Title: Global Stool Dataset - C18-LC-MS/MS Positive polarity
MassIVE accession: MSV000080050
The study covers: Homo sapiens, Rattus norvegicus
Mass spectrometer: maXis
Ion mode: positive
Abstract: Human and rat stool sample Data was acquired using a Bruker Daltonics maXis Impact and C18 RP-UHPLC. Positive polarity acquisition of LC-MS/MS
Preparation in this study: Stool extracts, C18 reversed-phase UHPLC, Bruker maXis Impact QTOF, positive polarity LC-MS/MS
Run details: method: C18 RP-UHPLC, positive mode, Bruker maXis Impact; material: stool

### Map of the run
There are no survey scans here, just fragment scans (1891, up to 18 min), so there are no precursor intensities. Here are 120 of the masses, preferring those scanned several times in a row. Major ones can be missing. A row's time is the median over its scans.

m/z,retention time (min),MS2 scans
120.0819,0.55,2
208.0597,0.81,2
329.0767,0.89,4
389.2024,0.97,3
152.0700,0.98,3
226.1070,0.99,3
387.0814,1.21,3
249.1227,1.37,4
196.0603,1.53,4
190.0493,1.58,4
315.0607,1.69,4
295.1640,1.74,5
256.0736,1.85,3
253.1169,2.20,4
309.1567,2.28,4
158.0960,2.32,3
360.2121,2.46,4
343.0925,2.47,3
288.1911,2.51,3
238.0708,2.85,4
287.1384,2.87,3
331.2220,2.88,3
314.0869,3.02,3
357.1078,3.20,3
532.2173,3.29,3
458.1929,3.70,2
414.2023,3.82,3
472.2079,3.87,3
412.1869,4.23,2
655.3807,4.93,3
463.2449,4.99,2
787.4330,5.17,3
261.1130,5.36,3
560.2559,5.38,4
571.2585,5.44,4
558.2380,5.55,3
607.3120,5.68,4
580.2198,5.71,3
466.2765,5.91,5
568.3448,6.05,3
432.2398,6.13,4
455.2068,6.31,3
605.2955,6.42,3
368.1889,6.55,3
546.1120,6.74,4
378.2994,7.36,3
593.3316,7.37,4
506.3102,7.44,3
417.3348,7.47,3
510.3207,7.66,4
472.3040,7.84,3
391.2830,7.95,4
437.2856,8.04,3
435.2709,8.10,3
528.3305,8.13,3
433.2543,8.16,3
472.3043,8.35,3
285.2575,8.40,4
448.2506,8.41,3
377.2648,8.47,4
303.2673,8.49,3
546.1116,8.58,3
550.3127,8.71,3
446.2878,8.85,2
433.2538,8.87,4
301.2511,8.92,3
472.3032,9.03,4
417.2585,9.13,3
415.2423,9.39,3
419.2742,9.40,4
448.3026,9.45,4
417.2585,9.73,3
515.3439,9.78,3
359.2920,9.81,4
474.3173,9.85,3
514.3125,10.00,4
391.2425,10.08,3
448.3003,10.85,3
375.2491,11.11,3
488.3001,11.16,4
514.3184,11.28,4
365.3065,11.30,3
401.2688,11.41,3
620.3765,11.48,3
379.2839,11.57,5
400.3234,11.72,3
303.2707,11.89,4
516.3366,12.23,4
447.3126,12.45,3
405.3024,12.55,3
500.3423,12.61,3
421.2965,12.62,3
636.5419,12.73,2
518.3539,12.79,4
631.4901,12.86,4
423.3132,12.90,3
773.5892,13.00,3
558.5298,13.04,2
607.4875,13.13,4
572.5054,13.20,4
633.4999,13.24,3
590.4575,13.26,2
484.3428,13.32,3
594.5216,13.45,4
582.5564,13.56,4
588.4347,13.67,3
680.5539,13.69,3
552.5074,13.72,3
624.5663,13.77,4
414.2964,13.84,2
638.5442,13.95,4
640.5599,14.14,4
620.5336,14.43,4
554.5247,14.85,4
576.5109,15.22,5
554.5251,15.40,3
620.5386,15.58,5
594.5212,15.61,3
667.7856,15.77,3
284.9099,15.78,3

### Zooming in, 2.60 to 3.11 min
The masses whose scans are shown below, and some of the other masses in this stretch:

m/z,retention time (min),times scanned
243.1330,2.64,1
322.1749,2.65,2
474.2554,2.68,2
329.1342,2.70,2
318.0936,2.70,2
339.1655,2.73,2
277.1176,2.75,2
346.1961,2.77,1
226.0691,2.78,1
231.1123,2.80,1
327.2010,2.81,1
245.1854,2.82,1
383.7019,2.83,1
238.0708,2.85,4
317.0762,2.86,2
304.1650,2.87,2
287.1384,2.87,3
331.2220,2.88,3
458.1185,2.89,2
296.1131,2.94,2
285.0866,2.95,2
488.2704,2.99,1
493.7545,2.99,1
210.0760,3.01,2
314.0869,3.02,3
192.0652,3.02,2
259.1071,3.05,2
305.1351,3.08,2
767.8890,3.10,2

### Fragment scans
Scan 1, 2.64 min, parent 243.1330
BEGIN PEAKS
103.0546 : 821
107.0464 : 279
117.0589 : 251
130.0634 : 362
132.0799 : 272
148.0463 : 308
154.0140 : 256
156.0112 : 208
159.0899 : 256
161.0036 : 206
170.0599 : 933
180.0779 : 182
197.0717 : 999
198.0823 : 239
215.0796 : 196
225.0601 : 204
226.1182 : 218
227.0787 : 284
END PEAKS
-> Unassigned.

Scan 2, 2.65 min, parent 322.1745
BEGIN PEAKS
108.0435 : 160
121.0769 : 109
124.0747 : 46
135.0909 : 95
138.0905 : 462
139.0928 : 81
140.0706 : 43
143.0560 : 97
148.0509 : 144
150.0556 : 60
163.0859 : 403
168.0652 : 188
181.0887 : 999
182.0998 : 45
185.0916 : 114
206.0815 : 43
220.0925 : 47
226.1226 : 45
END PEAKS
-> By mass alone: 168.0652 C8H10NO3+, 135.0909 C8H11N2+. Tentative formulas, best first: C16H24N3O4+, score 0.39.

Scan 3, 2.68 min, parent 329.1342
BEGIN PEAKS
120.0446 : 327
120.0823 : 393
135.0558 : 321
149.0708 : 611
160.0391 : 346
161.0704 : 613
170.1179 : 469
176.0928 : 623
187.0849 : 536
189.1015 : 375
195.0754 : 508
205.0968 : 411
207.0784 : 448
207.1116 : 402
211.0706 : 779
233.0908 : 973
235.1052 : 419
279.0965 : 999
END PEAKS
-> Probably not a sample metabolite as such: calcium adduct ion, CaC10H27NO8+.

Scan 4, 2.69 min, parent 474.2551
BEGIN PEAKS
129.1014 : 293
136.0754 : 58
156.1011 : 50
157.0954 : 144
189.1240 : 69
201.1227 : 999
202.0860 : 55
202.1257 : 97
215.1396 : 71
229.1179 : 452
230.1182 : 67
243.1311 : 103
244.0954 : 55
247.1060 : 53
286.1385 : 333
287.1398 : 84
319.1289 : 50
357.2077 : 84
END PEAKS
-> Ion C20H36N5O8+, likely [M+H]+ of C20H35N5O8; structure open.
Assigned peaks: 129.1014 C6H13N2O+ | 136.0754 C8H10NO+ | 156.1011 C8H14NO2+ | 201.1227 C9H17N2O3+ | 202.0860 C12H12NO2+ | 229.1179 C10H17N2O4+ | 243.1311 C9H17N5O3+• | 244.0954 C14H14NO3+ | 247.1060 C13H15N2O3+ | 286.1385 C12H20N3O5+ (loss of C8H16N2O3)

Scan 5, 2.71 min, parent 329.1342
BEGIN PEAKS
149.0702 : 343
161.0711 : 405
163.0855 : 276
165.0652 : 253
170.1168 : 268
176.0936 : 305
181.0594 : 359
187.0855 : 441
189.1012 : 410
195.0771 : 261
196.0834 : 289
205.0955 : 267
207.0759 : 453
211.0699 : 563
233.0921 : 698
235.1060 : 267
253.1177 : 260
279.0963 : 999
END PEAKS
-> Ion C14H21N2O7+, likely [M+H]+ of C14H20N2O7; structure open.
Candidates for C14H20N2O7 [M+H]+, with the chance of each: 0.21 CC=C(NC1=C(OC)C(=NCC(=O)O)CC(O)(CO)C1)C(=O)O | 0.07 COC1=C(NC(C(=O)O)C(C)O)C=C(CO)CC1=NCC(=O)O (in silico) | 0.72 something else
Assigned peaks: 149.0702 C8H9N2O+ (loss of C6H12O6) | 161.0711 C9H9N2O+ (loss of C5H12O6) | 163.0855 C9H11N2O+ (loss of C5H10O6) | 165.0652 C8H9N2O2+ (loss of C6H12O5) | 170.1168 C9H16NO2+ (loss of C5H5NO5) | 176.0936 C10H12N2O+• | 181.0594 C8H9N2O3+ (loss of C6H12O4) | 187.0855 C11H11N2O+ | 189.1012 C11H13N2O+ (loss of C3H8O6) | 196.0834 C9H12N2O3+• | 205.0955 C11H13N2O2+ (loss of C3H8O5) | 207.0759 C10H11N2O3+ (loss of C4H10O4) | 211.0699 C9H11N2O4+ (loss of C5H10O3) | 233.0921 C12H13N2O3+ | 235.1060 C12H15N2O3+ (loss of C2H6O4) | 253.1177 C12H17N2O4+ (loss of C2H4O3) | 279.0963 C13H15N2O5+

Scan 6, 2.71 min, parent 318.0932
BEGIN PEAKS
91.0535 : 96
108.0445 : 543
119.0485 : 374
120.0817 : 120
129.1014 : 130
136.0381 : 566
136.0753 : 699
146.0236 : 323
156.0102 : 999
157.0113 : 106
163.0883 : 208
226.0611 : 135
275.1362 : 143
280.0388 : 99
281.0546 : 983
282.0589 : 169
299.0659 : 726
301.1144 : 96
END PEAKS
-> By mass alone: 108.0445 C6H6NO+, 91.0535 C7H7+.

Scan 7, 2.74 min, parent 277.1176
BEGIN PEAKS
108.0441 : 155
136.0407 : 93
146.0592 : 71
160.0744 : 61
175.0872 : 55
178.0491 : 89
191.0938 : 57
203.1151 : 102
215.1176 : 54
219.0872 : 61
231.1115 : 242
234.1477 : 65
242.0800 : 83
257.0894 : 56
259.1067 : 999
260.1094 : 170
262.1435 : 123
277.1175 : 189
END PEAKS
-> Ion C14H17N2O4+, likely [M+H]+ of C14H16N2O4; structure open.
Assigned peaks: 108.0441 C6H6NO+ (loss of C8H11NO3) | 146.0592 C9H8NO+ (loss of C5H9NO3) | 160.0744 C10H10NO+ (loss of C4H7NO3) | 178.0491 C9H8NO3+ (loss of C5H9NO) | 215.1176 C13H15N2O+ (loss of CH2O3) | 231.1115 C13H15N2O2+ (loss of CH2O2) | 242.0800 C14H12NO3+ (loss of H2O + NH3) | 259.1067 C14H15N2O3+ (loss of H2O) | 277.1175 C14H17N2O4+ (precursor)

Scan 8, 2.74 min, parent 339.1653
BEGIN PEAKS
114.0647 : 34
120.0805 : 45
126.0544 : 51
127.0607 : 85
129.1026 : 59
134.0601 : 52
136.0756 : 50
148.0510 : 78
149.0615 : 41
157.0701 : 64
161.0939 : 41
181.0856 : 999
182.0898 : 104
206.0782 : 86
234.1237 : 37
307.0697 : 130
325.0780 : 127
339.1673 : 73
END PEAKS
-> Ion formula probably C15H23N4O5+. A better scan would help confirm this.
Assigned peaks: 120.0805 C8H10N+ | 126.0544 C6H8NO2+ | 127.0607 C4H7N4O+ | 129.1026 C6H13N2O+ | 134.0601 C8H8NO+ | 136.0756 C8H10NO+ | 181.0856 C10H13O3+ (loss of C5H10N4O2) | 339.1673 C15H23N4O5+ (precursor)

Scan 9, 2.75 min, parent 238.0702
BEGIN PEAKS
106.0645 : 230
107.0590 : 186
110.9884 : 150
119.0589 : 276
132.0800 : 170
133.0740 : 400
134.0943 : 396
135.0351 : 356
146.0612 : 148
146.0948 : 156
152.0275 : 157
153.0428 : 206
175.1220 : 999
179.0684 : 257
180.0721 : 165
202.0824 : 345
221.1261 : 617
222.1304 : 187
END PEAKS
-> Ion formula probably C11H12NO5+. Some main peaks are unassigned, so the spectrum may be mixed.

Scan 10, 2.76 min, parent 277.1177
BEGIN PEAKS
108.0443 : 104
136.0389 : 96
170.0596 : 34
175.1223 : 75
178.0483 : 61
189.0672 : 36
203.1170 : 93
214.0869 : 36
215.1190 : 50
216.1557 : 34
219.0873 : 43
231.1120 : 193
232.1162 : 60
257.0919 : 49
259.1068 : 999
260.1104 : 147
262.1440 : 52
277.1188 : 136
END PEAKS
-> Ion C14H17N2O4+, likely [M+H]+ of C14H16N2O4; structure open.
Assigned peaks: 108.0443 C6H6NO+ (loss of C8H11NO3) | 136.0389 C7H6NO2+ (loss of C7H11NO2) | 175.1223 C11H15N2+ (loss of C3H2O4) | 178.0483 C9H8NO3+ (loss of C5H9NO) | 203.1170 C12H15N2O+ (loss of C2H2O3) | 231.1120 C13H15N2O2+ (loss of CH2O2) | 259.1068 C14H15N2O3+ (loss of H2O) | 277.1188 C14H17N2O4+ (precursor)

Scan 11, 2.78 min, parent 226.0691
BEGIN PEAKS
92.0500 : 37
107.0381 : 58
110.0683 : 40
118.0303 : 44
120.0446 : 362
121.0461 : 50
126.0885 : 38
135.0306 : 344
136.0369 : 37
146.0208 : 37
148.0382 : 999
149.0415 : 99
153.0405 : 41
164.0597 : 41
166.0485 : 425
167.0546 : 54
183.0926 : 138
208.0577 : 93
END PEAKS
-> Ion C10H12NO5+, likely [M+H]+ of C10H11NO5; structure open.
Candidates for C10H11NO5 [M+H]+, with the chance of each: 0.17 O=C(O)CCNc1cc(C(=O)O)ccc1O (in silico) | 0.83 something else
Assigned peaks: 120.0446 C7H6NO+ (loss of C3H6O4) | 135.0306 C7H5NO2+• | 148.0382 C8H6NO2+ (loss of C2H6O3) | 166.0485 C8H8NO3+ (loss of C2H4O2)

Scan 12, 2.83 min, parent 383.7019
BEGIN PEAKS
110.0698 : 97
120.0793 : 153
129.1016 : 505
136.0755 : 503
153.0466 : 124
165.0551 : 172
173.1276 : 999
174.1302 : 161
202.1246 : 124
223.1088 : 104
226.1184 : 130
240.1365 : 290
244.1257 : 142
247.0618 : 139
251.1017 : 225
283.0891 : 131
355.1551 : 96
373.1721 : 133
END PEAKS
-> By mass alone: 136.0755 C8H10NO+.

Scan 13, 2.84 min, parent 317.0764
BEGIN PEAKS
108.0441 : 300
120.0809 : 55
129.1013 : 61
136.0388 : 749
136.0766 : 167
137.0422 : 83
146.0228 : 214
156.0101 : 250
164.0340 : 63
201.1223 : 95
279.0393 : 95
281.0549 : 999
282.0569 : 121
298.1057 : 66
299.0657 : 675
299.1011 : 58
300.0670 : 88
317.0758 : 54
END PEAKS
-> Ion C15H13N2O6+, likely [M+H]+ of C15H12N2O6; structure open. Class: Benzene and substituted derivatives.
Assigned peaks: 108.0441 C6H6NO+ | 136.0388 C7H6NO2+ (loss of C8H7NO4) | 164.0340 C8H6NO3+ (loss of C7H7NO3) | 281.0549 C15H9N2O4+ (loss of 2 H2O) | 299.0657 C15H11N2O5+ (loss of H2O) | 317.0758 C15H13N2O6+ (precursor)

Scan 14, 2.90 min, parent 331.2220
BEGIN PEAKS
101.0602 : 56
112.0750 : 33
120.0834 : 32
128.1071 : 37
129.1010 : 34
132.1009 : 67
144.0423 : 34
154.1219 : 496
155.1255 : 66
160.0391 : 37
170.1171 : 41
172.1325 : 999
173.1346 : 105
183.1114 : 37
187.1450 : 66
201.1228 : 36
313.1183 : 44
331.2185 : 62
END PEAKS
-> Ion C16H31N2O5+, likely [M+H]+ of C16H30N2O5; structure open. A better scan would help confirm this.
Assigned peaks: 101.0602 C5H9O2+ | 132.1009 C6H14NO2+ (loss of C10H17NO3) | 154.1219 C9H16NO+ (loss of C7H15NO4) | 170.1171 C9H16NO2+ (loss of C7H15NO3) | 172.1325 C9H18NO2+ (loss of C7H13NO3) | 331.2185 C16H31N2O5+ (precursor)

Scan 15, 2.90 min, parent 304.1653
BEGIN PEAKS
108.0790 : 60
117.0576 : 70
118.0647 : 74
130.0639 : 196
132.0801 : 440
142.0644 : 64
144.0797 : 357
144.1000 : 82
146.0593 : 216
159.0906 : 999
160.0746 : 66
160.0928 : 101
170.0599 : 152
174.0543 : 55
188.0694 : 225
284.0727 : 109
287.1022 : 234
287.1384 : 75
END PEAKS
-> Tentatively tryptophylvaline, CC(C)C(NC(=O)C(N)Cc1c[nH]c2ccccc12)C(=O)O or a related isomer (C16H21N3O3, [M+H]+). Class: Carboxylic acids and derivatives.
Assigned peaks: 118.0647 C8H8N+ (loss of C8H14N2O3) | 130.0639 C9H8N+ (loss of C7H14N2O3) | 132.0801 C9H10N+ (loss of C7H12N2O3) | 142.0644 C10H8N+ (loss of C6H14N2O3) | 144.0797 C10H10N+ (loss of C6H12N2O3) | 146.0593 C9H8NO+ (loss of C7H14N2O2) | 159.0906 C10H11N2+ (loss of C6H11NO3) | 160.0746 C10H10NO+ (loss of C6H12N2O2) | 170.0599 C11H8NO+ (loss of C5H14N2O2) | 174.0543 C10H8NO2+ (loss of C6H14N2O) | 188.0694 C11H10NO2+ (loss of C5H12N2O) | 287.1384 C16H19N2O3+ (loss of NH3)

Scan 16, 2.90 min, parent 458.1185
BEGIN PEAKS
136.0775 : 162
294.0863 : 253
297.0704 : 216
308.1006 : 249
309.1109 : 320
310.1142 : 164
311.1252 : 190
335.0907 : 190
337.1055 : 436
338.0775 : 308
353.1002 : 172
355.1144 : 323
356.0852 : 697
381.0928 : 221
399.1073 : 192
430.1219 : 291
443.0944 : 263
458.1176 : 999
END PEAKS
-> Neutral losses: CO to 430.1219. Tentative formulas, best first: C22H24N3O4S2+, score 0.21; C21H20N3O9+, score 0.14.

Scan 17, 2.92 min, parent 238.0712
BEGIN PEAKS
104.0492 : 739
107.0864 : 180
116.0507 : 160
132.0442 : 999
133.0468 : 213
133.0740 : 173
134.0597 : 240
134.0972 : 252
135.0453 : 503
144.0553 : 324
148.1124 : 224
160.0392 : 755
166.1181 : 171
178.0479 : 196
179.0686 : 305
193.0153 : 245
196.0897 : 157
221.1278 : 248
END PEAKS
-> Ion formula probably C11H12NO5+.

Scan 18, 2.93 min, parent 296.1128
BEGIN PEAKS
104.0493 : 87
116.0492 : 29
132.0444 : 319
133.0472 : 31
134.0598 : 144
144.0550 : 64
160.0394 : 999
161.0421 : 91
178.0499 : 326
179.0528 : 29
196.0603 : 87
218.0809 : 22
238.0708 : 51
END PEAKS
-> Ion C14H18NO6+, likely [M+H]+ of C14H17NO6; structure open.
Assigned peaks: 104.0493 C7H6N+ (loss of C7H12O6) | 132.0444 C8H6NO+ (loss of C6H12O5) | 134.0598 C8H8NO+ (loss of C6H10O5) | 160.0394 C9H6NO2+ (loss of C5H12O4) | 178.0499 C9H8NO3+ (loss of C5H10O3) | 196.0603 C9H10NO4+ (loss of C5H8O2) | 238.0708 C11H12NO5+ (loss of C3H6O)

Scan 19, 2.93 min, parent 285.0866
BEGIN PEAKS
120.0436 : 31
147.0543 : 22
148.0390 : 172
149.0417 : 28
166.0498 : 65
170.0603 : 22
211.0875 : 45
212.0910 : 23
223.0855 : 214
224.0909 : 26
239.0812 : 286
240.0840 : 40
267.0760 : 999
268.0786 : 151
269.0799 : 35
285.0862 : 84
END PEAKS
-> Ion C15H13N2O4+, likely [M+H]+ of C15H12N2O4; structure open.
Candidates for C15H12N2O4 [M+H]+, with the chance of each: 0.07 Cc1ncc(CO)c(-c2nc3ccccc3c(=O)o2)c1O (in silico) | 0.04 Griseoluteic acid, COc1ccc(CO)c2nc3cccc(C(=O)O)c3nc12 | 0.89 something else
Assigned peaks: 148.0390 C8H6NO2+ (loss of C7H7NO2) | 166.0498 C8H8NO3+ (loss of C7H5NO) | 223.0855 C14H11N2O+ (loss of CH2O3) | 239.0812 C14H11N2O2+ (loss of CH2O2) | 267.0760 C15H11N2O3+ (loss of H2O) | 285.0862 C15H13N2O4+ (precursor)

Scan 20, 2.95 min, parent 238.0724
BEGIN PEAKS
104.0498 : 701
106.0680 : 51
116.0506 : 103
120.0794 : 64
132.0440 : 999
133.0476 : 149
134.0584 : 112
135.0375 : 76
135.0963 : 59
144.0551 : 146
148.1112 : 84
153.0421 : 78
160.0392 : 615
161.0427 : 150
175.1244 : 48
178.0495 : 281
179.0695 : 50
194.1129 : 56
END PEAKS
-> By mass alone: 104.0498 C7H6N+. Tentative formulas, best first: C11H13ClN3O+, score 0.09.

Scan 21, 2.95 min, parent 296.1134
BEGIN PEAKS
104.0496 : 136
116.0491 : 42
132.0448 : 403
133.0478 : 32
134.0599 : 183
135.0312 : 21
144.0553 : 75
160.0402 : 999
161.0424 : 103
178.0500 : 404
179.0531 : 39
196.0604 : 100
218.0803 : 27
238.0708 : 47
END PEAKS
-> Ion C14H18NO6+, likely [M+H]+ of C14H17NO6; structure open.
Assigned peaks: 104.0496 C7H6N+ (loss of C7H12O6) | 116.0491 C8H6N+ (loss of C6H12O6) | 132.0448 C8H6NO+ (loss of C6H12O5) | 134.0599 C8H8NO+ (loss of C6H10O5) | 178.0500 C9H8NO3+ (loss of C5H10O3) | 196.0604 C9H10NO4+ (loss of C5H8O2) | 238.0708 C11H12NO5+ (loss of C3H6O)

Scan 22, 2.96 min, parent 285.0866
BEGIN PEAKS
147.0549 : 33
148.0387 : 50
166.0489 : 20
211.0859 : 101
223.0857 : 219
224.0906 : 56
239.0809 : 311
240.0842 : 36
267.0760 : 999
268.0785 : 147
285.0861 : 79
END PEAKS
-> Ion C15H13N2O4+, likely [M+H]+ of C15H12N2O4; structure open.
Candidates for C15H12N2O4 [M+H]+, with the chance of each: 0.07 Cc1ncc(CO)c(-c2nc3ccccc3c(=O)o2)c1O (in silico) | 0.04 Griseoluteic acid, COc1ccc(CO)c2nc3cccc(C(=O)O)c3nc12 | 0.89 something else
Assigned peaks: 148.0387 C8H6NO2+ (loss of C7H7NO2) | 211.0859 C13H11N2O+ (loss of C2H2O3) | 223.0857 C14H11N2O+ (loss of CH2O3) | 239.0809 C14H11N2O2+ (loss of CH2O2) | 267.0760 C15H11N2O3+ (loss of H2O) | 285.0861 C15H13N2O4+ (precursor)

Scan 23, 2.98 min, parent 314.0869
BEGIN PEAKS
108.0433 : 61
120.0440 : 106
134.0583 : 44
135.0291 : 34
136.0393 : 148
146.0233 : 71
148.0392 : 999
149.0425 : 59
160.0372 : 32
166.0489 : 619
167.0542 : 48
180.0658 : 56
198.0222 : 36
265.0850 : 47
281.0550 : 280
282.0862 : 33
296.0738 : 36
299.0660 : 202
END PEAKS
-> Ion C13H16NO8+, likely [M+H]+ of C13H15NO8; structure open.
Assigned peaks: 108.0433 C6H6NO+ | 120.0440 C7H6NO+ (loss of C6H10O7) | 134.0583 C8H8NO+ (loss of C5H8O7) | 136.0393 C7H6NO2+ (loss of C6H10O6) | 148.0392 C8H6NO2+ (loss of C5H10O6) | 166.0489 C8H8NO3+ (loss of C5H8O5) | 180.0658 C9H10NO3+ (loss of C4H6O5)

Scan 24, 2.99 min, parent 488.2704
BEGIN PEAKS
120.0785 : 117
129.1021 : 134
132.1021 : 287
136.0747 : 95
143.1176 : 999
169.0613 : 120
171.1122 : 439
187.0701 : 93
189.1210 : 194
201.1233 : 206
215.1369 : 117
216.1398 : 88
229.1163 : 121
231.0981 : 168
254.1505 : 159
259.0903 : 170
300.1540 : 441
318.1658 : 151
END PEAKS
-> Ion C21H38N5O8+, likely [M+H]+ of C21H37N5O8; structure open.
Assigned peaks: 129.1021 C6H13N2O+ | 132.1021 C6H14NO2+ | 136.0747 C8H10NO+ | 143.1176 C7H15N2O+ | 171.1122 C8H15N2O2+ | 187.0701 C7H11N2O4+ | 201.1233 C9H17N2O3+ | 229.1163 C10H17N2O4+ | 231.0981 C12H13N3O2+• | 259.0903 C10H15N2O6+ | 300.1540 C13H22N3O5+ (loss of C8H16N2O3)

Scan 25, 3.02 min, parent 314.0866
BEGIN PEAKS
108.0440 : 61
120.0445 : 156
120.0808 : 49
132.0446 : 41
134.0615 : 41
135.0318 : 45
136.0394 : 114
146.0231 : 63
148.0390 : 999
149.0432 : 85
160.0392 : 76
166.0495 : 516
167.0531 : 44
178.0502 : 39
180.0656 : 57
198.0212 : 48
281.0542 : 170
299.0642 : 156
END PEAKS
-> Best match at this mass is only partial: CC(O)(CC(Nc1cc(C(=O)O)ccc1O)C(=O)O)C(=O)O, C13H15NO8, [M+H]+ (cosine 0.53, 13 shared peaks).

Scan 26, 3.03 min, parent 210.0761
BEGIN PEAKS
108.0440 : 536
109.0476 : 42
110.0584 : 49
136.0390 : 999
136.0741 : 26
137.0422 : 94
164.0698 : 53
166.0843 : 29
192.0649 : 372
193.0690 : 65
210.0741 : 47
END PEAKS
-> Likely 2-hydroxy-5-(propanoylamino)benzoic acid, CCC(=O)Nc1ccc(O)c(C(=O)O)c1 (C10H11NO4, [M+H]+). Class: Benzene and substituted derivatives.
Candidates for C10H11NO4 [M+H]+, with the chance of each: 0.79 2-hydroxy-5-(propanoylamino)benzoic acid, CCC(=O)Nc1ccc(O)c(C(=O)O)c1 | 0.21 something else
Assigned peaks: 108.0440 C6H6NO+ (loss of C4H6O3) | 136.0390 C7H6NO2+ (loss of C3H6O2) | 164.0698 C9H10NO2+ (loss of CH2O2) | 192.0649 C10H10NO3+ (loss of H2O) | 210.0741 C10H12NO4+ (precursor)

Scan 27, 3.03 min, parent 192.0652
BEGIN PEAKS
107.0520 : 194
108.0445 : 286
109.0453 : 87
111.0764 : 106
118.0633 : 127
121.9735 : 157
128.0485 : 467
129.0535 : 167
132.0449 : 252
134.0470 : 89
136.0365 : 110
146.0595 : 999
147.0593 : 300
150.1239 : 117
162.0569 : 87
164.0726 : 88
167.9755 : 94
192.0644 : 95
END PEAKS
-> Ion C10H10NO3+, likely [M+H]+ of C10H9NO3; structure open.
Candidates for C10H9NO3 [M+H]+, with the chance of each: 0.10 (2-oxo-2,3-dihydro-1H-indol-3-yl)acetic acid, O=C(O)CC1C(O)=Nc2ccccc21 | 0.90 something else
Assigned peaks: 108.0445 C6H6NO+ (loss of C4H4O2) | 128.0485 C9H6N+ (loss of CH2O2 + H2O) | 132.0449 C8H6NO+ (loss of C2H4O2) | 146.0595 C9H8NO+ (loss of CH2O2) | 192.0644 C10H10NO3+ (precursor)

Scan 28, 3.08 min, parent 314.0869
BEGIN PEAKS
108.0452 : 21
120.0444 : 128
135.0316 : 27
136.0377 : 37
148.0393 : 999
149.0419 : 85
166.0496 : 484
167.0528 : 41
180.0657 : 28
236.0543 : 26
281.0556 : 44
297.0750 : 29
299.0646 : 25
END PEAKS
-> Ion C13H16NO8+, likely [M+H]+ of C13H15NO8; structure open.
Assigned peaks: 120.0444 C7H6NO+ (loss of C6H10O7) | 148.0393 C8H6NO2+ (loss of C5H10O6) | 166.0496 C8H8NO3+ (loss of C5H8O5)

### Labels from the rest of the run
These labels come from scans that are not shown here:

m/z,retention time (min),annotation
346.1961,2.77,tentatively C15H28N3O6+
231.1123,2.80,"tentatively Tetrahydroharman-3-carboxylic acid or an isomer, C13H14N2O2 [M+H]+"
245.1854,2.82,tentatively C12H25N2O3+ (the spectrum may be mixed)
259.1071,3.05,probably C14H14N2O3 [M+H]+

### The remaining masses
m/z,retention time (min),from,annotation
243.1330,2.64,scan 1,not assigned
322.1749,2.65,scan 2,not assigned
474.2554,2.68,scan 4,probably C20H35N5O8 [M+H]+
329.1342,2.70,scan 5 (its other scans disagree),probably C14H20N2O7 [M+H]+
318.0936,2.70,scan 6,not assigned
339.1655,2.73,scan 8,tentatively C15H23N4O5+
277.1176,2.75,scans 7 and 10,probably C14H16N2O4 [M+H]+
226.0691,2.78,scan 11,probably C10H11NO5 [M+H]+
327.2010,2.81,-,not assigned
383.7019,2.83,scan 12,not assigned
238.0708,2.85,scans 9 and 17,tentatively C11H12NO5+ (the spectrum may be mixed)
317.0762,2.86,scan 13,probably C15H12N2O6 [M+H]+
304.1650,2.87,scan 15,"tentatively tryptophylvaline or an isomer, C16H21N3O3 [M+H]+"
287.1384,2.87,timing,probably [M+H-NH3]+ of the molecule that gives 304.1650 (tentatively tryptophylvaline or an isomer)
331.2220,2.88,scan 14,probably C16H30N2O5 [M+H]+
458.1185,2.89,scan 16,not assigned
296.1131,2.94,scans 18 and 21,probably C14H17NO6 [M+H]+
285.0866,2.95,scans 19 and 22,probably C15H12N2O4 [M+H]+
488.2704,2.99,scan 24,probably C21H37N5O8 [M+H]+
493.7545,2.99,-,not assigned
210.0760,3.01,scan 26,"likely 2-hydroxy-5-(propanoylamino)benzoic acid, C10H11NO4 [M+H]+"
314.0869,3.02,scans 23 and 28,probably C13H15NO8 [M+H]+
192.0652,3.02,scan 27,probably C10H9NO3 [M+H]+
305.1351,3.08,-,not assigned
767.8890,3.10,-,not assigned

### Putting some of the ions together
- At 2.87 min, 2 masses probably come from one molecule, tentatively tryptophylvaline or an isomer (C16H21N3O3): 304.1650 [M+H]+ and 287.1384 [M+H-NH3]+.